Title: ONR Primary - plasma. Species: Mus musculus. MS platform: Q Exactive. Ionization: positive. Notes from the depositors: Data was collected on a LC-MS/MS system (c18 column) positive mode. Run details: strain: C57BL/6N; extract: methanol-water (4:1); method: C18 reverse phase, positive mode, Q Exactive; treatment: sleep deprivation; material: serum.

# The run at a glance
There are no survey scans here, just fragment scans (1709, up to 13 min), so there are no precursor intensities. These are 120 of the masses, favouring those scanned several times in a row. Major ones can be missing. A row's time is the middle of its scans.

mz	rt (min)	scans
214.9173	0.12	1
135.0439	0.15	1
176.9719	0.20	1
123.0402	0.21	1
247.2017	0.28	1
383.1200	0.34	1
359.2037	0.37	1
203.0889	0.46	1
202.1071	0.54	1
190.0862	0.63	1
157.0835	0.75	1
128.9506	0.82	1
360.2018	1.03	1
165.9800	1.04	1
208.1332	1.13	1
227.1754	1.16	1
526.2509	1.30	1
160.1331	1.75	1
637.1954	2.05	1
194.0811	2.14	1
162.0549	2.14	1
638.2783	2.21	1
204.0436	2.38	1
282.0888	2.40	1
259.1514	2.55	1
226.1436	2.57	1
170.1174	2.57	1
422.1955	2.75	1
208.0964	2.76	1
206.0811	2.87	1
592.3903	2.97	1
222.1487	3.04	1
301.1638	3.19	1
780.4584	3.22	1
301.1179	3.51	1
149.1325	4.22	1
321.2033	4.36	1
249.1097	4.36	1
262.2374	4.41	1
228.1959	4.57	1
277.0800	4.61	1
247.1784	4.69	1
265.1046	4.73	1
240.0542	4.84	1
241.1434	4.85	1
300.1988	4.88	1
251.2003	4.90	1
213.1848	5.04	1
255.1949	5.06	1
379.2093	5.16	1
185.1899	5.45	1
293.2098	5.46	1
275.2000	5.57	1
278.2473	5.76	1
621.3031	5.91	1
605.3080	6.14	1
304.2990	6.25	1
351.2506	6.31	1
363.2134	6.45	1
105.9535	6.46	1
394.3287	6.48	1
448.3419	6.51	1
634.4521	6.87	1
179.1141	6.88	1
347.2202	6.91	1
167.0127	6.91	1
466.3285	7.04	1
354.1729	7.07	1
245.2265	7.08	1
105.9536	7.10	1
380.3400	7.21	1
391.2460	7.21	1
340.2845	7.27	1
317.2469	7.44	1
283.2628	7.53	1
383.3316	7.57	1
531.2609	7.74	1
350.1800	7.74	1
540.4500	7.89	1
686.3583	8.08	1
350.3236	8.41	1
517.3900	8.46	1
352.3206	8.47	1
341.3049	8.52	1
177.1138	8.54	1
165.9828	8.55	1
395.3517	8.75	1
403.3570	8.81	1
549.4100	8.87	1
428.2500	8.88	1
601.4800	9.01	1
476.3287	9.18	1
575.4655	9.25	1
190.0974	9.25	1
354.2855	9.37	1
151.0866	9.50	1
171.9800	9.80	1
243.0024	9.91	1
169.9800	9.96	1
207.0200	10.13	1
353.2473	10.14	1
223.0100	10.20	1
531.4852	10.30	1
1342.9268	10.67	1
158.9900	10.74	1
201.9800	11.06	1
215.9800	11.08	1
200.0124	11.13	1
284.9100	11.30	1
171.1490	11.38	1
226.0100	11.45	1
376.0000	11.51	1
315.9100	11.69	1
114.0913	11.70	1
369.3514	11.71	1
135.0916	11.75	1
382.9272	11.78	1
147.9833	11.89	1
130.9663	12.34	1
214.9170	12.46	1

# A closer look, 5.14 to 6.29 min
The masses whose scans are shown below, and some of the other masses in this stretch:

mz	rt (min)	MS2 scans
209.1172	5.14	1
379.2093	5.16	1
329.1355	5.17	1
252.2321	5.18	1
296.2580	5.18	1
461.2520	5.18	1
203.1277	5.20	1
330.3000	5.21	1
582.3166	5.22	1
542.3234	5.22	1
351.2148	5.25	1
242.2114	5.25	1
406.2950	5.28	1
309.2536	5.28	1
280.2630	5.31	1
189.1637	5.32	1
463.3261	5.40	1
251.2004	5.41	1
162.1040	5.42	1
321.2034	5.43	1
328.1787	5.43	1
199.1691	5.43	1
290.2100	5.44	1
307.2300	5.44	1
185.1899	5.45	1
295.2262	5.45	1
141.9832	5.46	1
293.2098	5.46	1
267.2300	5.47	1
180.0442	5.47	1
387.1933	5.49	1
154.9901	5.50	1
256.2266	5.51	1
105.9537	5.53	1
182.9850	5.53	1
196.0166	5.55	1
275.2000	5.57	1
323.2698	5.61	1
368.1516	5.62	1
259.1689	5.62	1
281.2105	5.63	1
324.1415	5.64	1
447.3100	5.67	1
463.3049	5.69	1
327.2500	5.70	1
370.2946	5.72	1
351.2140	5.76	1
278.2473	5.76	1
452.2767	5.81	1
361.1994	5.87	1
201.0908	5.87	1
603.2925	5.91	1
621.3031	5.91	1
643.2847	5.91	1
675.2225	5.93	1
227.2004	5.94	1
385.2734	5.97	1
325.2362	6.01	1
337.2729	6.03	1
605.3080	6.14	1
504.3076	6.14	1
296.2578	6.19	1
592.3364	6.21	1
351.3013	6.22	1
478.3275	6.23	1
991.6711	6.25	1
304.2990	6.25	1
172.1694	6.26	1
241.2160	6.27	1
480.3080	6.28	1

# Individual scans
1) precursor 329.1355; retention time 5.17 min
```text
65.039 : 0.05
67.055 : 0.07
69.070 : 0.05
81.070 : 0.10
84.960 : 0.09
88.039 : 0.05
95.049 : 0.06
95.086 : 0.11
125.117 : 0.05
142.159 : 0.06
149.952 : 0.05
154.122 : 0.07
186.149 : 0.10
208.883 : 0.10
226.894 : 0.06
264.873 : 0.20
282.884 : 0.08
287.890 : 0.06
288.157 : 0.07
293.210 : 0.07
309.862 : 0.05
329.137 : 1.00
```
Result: Fragments with one fitting formula: 154.122 C9H16NO+, 142.159 C9H20N+, 95.086 C7H11+, 95.049 C6H7O+, 88.039 C3H6NO2+, 81.070 C6H9+, 69.070 C5H9+, 67.055 C5H7+, 65.039 C5H5+.

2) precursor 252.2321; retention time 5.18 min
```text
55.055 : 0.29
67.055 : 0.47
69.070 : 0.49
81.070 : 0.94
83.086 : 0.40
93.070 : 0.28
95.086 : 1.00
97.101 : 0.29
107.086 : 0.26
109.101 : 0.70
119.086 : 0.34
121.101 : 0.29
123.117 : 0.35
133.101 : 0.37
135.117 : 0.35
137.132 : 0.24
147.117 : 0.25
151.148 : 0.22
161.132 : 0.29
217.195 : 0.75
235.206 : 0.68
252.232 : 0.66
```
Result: A weak lead: FA 16:2 amide, C16H29NO, [M+H]+. Confidence 0.55.
Assigned peaks:
55.055 = C4H7+
67.055 = C5H7+
69.070 = C5H9+
81.070 = C6H9+
83.086 = C6H11+
93.070 = C7H9+
95.086 = C7H11+
97.101 = C7H13+
107.086 = C8H11+
109.101 = C8H13+
119.086 = C9H11+
121.101 = C9H13+
123.117 = C9H15+
133.101 = C10H13+
135.117 = C10H15+
137.132 = C10H17+
151.148 = C11H19+
217.195 = C16H25+
235.206 = C16H27O+
252.232 = C16H30NO+ (precursor)

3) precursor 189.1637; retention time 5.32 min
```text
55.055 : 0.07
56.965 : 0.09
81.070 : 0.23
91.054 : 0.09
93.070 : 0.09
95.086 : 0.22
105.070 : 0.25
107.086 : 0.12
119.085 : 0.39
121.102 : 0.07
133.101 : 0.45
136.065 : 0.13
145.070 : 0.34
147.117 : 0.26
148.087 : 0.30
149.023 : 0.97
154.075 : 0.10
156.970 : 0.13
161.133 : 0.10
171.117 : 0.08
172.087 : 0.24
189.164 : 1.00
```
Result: Best ion formula, uncertain: C14H21+.

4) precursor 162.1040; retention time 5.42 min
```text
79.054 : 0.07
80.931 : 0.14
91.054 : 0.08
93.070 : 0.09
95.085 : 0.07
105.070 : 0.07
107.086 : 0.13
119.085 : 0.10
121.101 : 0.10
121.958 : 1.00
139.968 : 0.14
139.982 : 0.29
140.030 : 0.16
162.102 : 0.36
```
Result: Fragments with one fitting formula: 121.101 C9H13+, 119.085 C9H11+, 107.086 C8H11+, 105.070 C8H9+, 95.085 C7H11+, 93.070 C7H9+, 91.054 C7H7+, 79.054 C6H7+.

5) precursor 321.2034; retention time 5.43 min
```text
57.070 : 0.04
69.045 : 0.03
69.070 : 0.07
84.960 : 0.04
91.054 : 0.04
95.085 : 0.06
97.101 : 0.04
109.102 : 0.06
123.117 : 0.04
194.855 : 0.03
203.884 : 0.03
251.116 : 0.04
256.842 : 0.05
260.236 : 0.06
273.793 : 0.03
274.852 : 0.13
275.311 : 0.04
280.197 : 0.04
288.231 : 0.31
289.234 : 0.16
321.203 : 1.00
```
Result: Best ion formula, uncertain: C17H30NaO4+. Another ion of the same compound would help confirm this.

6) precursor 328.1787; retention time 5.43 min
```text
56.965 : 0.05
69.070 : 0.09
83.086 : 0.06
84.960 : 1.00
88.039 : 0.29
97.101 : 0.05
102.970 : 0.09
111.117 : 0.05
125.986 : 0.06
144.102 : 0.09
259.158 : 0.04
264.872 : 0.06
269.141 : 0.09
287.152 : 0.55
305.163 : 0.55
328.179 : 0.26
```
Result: Fragments with one fitting formula: 144.102 C7H14NO2+, 111.117 C8H15+, 97.101 C7H13+, 88.039 C3H6NO2+, 83.086 C6H11+, 69.070 C5H9+.

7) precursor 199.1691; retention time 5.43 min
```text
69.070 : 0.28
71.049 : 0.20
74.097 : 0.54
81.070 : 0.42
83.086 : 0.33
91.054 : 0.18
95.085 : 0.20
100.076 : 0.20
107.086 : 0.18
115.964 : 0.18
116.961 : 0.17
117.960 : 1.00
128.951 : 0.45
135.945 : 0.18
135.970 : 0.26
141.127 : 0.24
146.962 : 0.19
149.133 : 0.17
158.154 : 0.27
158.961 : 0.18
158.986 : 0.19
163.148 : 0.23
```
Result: Likely formula C12H22O2 ([M+H]+, ion C12H23O2+). Some main peaks are unassigned, so the spectrum may be mixed.

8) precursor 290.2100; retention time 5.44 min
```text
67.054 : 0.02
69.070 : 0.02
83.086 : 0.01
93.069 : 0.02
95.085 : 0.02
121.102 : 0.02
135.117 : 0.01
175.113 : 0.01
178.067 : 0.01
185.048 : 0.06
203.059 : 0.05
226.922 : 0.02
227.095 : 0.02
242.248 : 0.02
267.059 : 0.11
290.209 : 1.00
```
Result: Fragments with one fitting formula: 135.117 C10H15+, 121.102 C9H13+, 95.085 C7H11+, 93.069 C7H9+, 83.086 C6H11+, 69.070 C5H9+, 67.054 C5H7+.

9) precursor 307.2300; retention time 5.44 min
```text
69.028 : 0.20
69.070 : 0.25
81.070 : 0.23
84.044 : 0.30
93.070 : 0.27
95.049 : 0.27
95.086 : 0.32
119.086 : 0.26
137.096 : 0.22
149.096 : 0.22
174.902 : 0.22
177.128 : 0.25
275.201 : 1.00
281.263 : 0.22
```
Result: Fragments with one fitting formula: 95.086 C7H11+, 95.049 C6H7O+, 93.070 C7H9+, 84.044 C4H6NO+, 81.070 C6H9+, 69.070 C5H9+.

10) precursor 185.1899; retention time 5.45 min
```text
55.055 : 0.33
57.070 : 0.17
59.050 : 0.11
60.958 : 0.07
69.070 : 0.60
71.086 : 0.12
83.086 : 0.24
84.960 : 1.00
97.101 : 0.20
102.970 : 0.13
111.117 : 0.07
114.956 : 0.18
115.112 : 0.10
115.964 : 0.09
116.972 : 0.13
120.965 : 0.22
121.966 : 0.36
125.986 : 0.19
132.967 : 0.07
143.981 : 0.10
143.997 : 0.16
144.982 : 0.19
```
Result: Best ion formula, uncertain: C12H25O+. Some main peaks are unassigned, so the spectrum may be mixed.

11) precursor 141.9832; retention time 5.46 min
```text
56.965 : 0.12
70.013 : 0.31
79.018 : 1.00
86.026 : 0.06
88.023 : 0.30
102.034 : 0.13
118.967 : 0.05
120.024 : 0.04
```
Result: Fragments with one fitting formula: 79.018 C5H3O+.

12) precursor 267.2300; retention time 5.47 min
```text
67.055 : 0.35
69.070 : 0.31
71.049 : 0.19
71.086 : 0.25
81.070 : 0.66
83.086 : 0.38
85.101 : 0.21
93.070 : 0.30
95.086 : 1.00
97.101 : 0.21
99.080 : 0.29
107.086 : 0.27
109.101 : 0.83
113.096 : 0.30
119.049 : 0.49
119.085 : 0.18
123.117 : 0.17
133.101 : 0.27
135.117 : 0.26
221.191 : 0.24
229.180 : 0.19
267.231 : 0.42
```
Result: Fragments with one fitting formula: 135.117 C10H15+, 123.117 C9H15+, 113.096 C7H13O+, 109.101 C8H13+, 107.086 C8H11+, 99.080 C6H11O+, 97.101 C7H13+, 95.086 C7H11+, 93.070 C7H9+, 85.101 C6H13+, 83.086 C6H11+, 81.070 C6H9+, 71.086 C5H11+, 67.055 C5H7+.

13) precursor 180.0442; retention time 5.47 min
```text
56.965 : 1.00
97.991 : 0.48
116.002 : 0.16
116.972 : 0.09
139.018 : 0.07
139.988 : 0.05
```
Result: Likely calcium adduct ion: CaC6H10N3O+. Confidence 0.94.

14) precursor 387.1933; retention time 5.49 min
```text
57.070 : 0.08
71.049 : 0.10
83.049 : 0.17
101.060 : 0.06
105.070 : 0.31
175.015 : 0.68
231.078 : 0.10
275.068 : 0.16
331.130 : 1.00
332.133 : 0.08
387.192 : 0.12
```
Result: Neutral losses: C4H8 to 331.130. Fragments with one fitting formula: 105.070 C8H9+, 101.060 C5H9O2+, 83.049 C5H7O+, 71.049 C4H7O+, 57.070 C4H9+. Formula candidates: C19H32O6P+ 0.23.

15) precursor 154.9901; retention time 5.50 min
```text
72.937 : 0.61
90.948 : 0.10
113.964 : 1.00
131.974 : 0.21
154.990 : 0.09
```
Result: Likely inorganic or metal-containing ion. Confidence 0.80.

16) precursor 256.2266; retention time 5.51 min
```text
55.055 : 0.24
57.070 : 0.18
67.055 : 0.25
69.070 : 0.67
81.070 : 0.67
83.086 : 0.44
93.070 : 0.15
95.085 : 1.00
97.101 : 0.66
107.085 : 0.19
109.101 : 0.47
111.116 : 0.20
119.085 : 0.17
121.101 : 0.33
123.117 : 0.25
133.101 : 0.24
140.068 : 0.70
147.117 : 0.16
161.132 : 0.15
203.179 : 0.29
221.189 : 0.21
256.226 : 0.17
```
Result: Likely formula C15H26O2 ([M+NH4]+, ion C15H30NO2+). Confidence 0.88.
Assigned peaks:
55.055 = C4H7+
57.070 = C4H9+
67.055 = C5H7+
69.070 = C5H9+
81.070 = C6H9+
83.086 = C6H11+
93.070 = C7H9+
95.085 = C7H11+
97.101 = C7H13+
107.085 = C8H11+
109.101 = C8H13+
111.116 = C8H15+
119.085 = C9H11+
121.101 = C9H13+
123.117 = C9H15+
133.101 = C10H13+
161.132 = C12H17+
203.179 = C15H23+
221.189 = C15H25O+
256.226 = C15H30NO2+ (precursor)

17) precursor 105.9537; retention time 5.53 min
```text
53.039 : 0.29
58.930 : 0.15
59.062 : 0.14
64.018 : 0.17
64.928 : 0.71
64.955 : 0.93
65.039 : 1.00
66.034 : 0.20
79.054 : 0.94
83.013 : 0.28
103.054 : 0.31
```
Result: Unknown.

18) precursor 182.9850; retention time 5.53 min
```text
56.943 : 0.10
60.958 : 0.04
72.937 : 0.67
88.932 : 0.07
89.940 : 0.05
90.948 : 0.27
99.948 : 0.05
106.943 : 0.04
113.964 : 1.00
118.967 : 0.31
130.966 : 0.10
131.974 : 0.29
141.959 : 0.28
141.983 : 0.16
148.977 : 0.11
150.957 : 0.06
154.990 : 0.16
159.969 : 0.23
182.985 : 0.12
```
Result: Likely inorganic or metal-containing ion. Confidence 0.80.

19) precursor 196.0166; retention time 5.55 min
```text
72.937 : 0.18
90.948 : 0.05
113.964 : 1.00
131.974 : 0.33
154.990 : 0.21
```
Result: Likely inorganic or metal-containing ion. Confidence 0.80.

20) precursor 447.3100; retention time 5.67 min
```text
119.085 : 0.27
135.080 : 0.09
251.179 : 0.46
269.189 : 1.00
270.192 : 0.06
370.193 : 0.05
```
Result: Likely formula C27H42O5 ([M+H]+, ion C27H43O5+). Confidence 0.83. Likely class: Steroids and steroid derivatives.
Assigned peaks:
119.085 = C9H11+
135.080 = C9H11O+
269.189 = C19H25O+

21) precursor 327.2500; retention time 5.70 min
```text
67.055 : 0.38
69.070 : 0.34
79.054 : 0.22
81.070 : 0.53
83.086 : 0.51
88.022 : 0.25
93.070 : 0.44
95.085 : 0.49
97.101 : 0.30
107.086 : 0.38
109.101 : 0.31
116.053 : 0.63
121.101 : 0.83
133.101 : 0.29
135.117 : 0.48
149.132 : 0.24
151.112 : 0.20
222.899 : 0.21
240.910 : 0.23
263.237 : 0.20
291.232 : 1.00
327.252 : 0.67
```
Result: Best ion formula, uncertain: C19H35O4+. Confidence 0.80.
Assigned peaks:
67.055 = C5H7+
69.070 = C5H9+
79.054 = C6H7+
81.070 = C6H9+
83.086 = C6H11+
93.070 = C7H9+
95.085 = C7H11+
97.101 = C7H13+
107.086 = C8H11+
109.101 = C8H13+
121.101 = C9H13+
133.101 = C10H13+
135.117 = C10H15+
149.132 = C11H17+
151.112 = C10H15O+
263.237 = C18H31O+
291.232 = C19H31O2+
327.252 = C19H35O4+ (precursor)

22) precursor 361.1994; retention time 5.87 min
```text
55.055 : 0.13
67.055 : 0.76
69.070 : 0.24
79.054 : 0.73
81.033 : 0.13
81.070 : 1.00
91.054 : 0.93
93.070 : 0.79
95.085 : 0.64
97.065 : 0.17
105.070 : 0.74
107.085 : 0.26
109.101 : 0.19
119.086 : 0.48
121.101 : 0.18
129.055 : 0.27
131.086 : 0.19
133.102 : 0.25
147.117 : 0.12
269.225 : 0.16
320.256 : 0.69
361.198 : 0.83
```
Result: Best ion formula, uncertain: C19H30NaO5+. Confidence 0.69.
Assigned peaks:
55.055 = C4H7+
67.055 = C5H7+
69.070 = C5H9+
79.054 = C6H7+
81.033 = C5H5O+
81.070 = C6H9+
91.054 = C7H7+
93.070 = C7H9+
95.085 = C7H11+
97.065 = C6H9O+
105.070 = C8H9+
107.085 = C8H11+
109.101 = C8H13+
119.086 = C9H11+
121.101 = C9H13+
129.055 = C6H9O3+
131.086 = C10H11+
133.102 = C10H13+
147.117 = C11H15+
361.198 = C19H30NaO5+ (precursor)

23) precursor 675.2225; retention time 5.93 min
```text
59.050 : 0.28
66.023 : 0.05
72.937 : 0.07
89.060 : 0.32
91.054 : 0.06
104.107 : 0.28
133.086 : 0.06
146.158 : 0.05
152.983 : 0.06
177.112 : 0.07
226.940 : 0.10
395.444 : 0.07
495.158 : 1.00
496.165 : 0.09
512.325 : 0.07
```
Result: Fragments with one fitting formula: 133.086 C6H13O3+, 104.107 C5H14NO+, 91.054 C7H7+, 89.060 C4H9O2+, 59.050 C3H7O+.

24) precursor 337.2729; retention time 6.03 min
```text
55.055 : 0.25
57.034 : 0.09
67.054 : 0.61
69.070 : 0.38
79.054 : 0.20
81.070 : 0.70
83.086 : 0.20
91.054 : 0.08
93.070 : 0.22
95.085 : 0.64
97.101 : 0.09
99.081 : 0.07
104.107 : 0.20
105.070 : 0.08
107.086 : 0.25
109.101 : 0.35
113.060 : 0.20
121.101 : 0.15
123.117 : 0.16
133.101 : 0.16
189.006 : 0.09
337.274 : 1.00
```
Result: Likely the lipid MG 18:2 (C21H38O4, [M+H-H2O]+). Confidence 0.89.
Assigned peaks:
55.055 = C4H7+
57.034 = C3H5O+
67.054 = C5H7+
69.070 = C5H9+
79.054 = C6H7+
81.070 = C6H9+
83.086 = C6H11+
91.054 = C7H7+
93.070 = C7H9+
95.085 = C7H11+
97.101 = C7H13+
99.081 = C6H11O+
105.070 = C8H9+
107.086 = C8H11+
109.101 = C8H13+
113.060 = C6H9O2+
121.101 = C9H13+
123.117 = C9H15+
133.101 = C10H13+
337.274 = C21H37O3+ (precursor)

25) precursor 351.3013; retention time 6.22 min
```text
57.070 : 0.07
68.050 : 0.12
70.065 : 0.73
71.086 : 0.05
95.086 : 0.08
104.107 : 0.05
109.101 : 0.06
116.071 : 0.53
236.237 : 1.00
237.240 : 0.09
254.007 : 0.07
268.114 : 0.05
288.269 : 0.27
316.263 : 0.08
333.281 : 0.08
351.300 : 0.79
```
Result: Formula candidates: C21H39N2O2+ 0.60. Under C21H39N2O2+: assigned ions: 316.263 C21H34NO+, 288.269 C20H34N+, 236.237 C16H30N+, 116.071 C5H10NO2+, 109.101 C8H13+, 104.107 C5H14NO+, 95.086 C7H11+, 71.086 C5H11+, 70.065 C4H8N+, 68.050 C4H6N+, 57.070 C4H9+.

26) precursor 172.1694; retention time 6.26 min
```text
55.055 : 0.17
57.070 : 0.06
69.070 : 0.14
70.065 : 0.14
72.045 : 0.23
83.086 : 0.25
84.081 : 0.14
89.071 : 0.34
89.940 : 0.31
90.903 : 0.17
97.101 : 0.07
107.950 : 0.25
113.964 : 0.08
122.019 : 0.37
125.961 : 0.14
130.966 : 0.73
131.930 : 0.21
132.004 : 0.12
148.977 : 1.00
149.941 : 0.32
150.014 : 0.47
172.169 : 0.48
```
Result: Likely formula C10H21NO ([M+H]+, ion C10H22NO+). Some main peaks are unassigned, so the spectrum may be mixed.

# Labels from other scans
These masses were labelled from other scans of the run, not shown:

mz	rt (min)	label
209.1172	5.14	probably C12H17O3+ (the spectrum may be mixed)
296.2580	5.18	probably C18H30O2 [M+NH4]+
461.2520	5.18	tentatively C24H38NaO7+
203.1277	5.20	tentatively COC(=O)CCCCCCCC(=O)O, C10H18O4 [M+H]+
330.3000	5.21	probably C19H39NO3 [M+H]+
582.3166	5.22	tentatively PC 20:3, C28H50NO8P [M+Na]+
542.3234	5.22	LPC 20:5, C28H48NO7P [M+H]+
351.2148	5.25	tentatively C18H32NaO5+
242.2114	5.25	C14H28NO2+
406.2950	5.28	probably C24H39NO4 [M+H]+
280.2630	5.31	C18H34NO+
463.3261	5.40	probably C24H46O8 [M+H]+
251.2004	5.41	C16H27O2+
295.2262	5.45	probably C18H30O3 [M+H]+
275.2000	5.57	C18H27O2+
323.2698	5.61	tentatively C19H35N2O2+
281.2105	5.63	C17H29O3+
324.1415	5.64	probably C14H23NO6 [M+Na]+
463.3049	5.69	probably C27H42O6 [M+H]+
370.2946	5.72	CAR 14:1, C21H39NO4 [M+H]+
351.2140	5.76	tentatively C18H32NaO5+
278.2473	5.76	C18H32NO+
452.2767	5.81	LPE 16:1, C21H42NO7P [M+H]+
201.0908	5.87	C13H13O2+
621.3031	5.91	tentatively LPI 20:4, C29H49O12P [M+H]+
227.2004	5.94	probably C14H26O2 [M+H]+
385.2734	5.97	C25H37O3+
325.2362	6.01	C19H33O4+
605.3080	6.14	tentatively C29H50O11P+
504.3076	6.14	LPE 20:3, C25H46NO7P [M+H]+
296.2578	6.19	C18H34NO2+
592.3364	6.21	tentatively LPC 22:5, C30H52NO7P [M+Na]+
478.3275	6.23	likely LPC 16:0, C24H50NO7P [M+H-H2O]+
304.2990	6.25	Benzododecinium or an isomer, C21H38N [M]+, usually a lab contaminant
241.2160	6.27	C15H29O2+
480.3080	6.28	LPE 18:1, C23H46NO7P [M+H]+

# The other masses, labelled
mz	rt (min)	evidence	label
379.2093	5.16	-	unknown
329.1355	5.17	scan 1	unknown
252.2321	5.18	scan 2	tentatively FA 16:2 amide, C16H29NO [M+H]+
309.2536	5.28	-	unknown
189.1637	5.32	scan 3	tentatively C14H21+
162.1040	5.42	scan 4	unknown
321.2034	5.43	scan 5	tentatively C17H30NaO4+
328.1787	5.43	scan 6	unknown
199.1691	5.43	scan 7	probably C12H22O2 [M+H]+ (the spectrum may be mixed)
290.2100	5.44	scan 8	unknown
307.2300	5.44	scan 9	unknown
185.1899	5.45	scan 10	tentatively C12H25O+ (the spectrum may be mixed)
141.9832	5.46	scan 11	unknown
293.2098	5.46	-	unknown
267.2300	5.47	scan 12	unknown
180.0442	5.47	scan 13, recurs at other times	probably a calcium adduct ion (perhaps background, or a peak's tail)
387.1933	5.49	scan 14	unknown
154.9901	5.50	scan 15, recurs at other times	probably an inorganic or metal-containing ion (perhaps background, or a peak's tail)
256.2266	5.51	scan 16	probably C15H26O2 [M+NH4]+
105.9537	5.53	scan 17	unknown
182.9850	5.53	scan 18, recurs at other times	probably an inorganic or metal-containing ion (perhaps background, or a peak's tail)
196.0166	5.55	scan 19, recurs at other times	probably an inorganic or metal-containing ion (perhaps background, or a peak's tail)
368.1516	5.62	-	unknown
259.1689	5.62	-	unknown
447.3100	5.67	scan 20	probably C27H42O5 [M+H]+
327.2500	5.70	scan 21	tentatively C19H35O4+
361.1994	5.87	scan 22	tentatively C19H30NaO5+
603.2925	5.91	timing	probably [M+H-H2O]+ of the molecule that gives 621.3031 (tentatively LPI 20:4)
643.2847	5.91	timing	probably [M+Na]+ of the molecule that gives 621.3031 (tentatively LPI 20:4)
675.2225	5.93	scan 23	unknown
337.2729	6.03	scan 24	likely MG 18:2, C21H38O4 [M+H-H2O]+
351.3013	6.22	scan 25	unknown
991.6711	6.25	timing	probably [2M+H]+ of the molecule that gives 478.3275 (likely LPC 16:0)
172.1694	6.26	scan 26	probably C10H21NO [M+H]+ (the spectrum may be mixed)

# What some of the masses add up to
- At 5.91 min, 3 masses probably come from one molecule, tentatively LPI 20:4 (C29H49O12P): 621.3031 [M+H]+, 643.2847 [M+Na]+ and 603.2925 [M+H-H2O]+.
- At 6.23 min, 2 masses probably come from one molecule, likely LPC 16:0 (C24H50NO7P): 478.3275 [M+H-H2O]+ and 991.6711 [2M+H]+.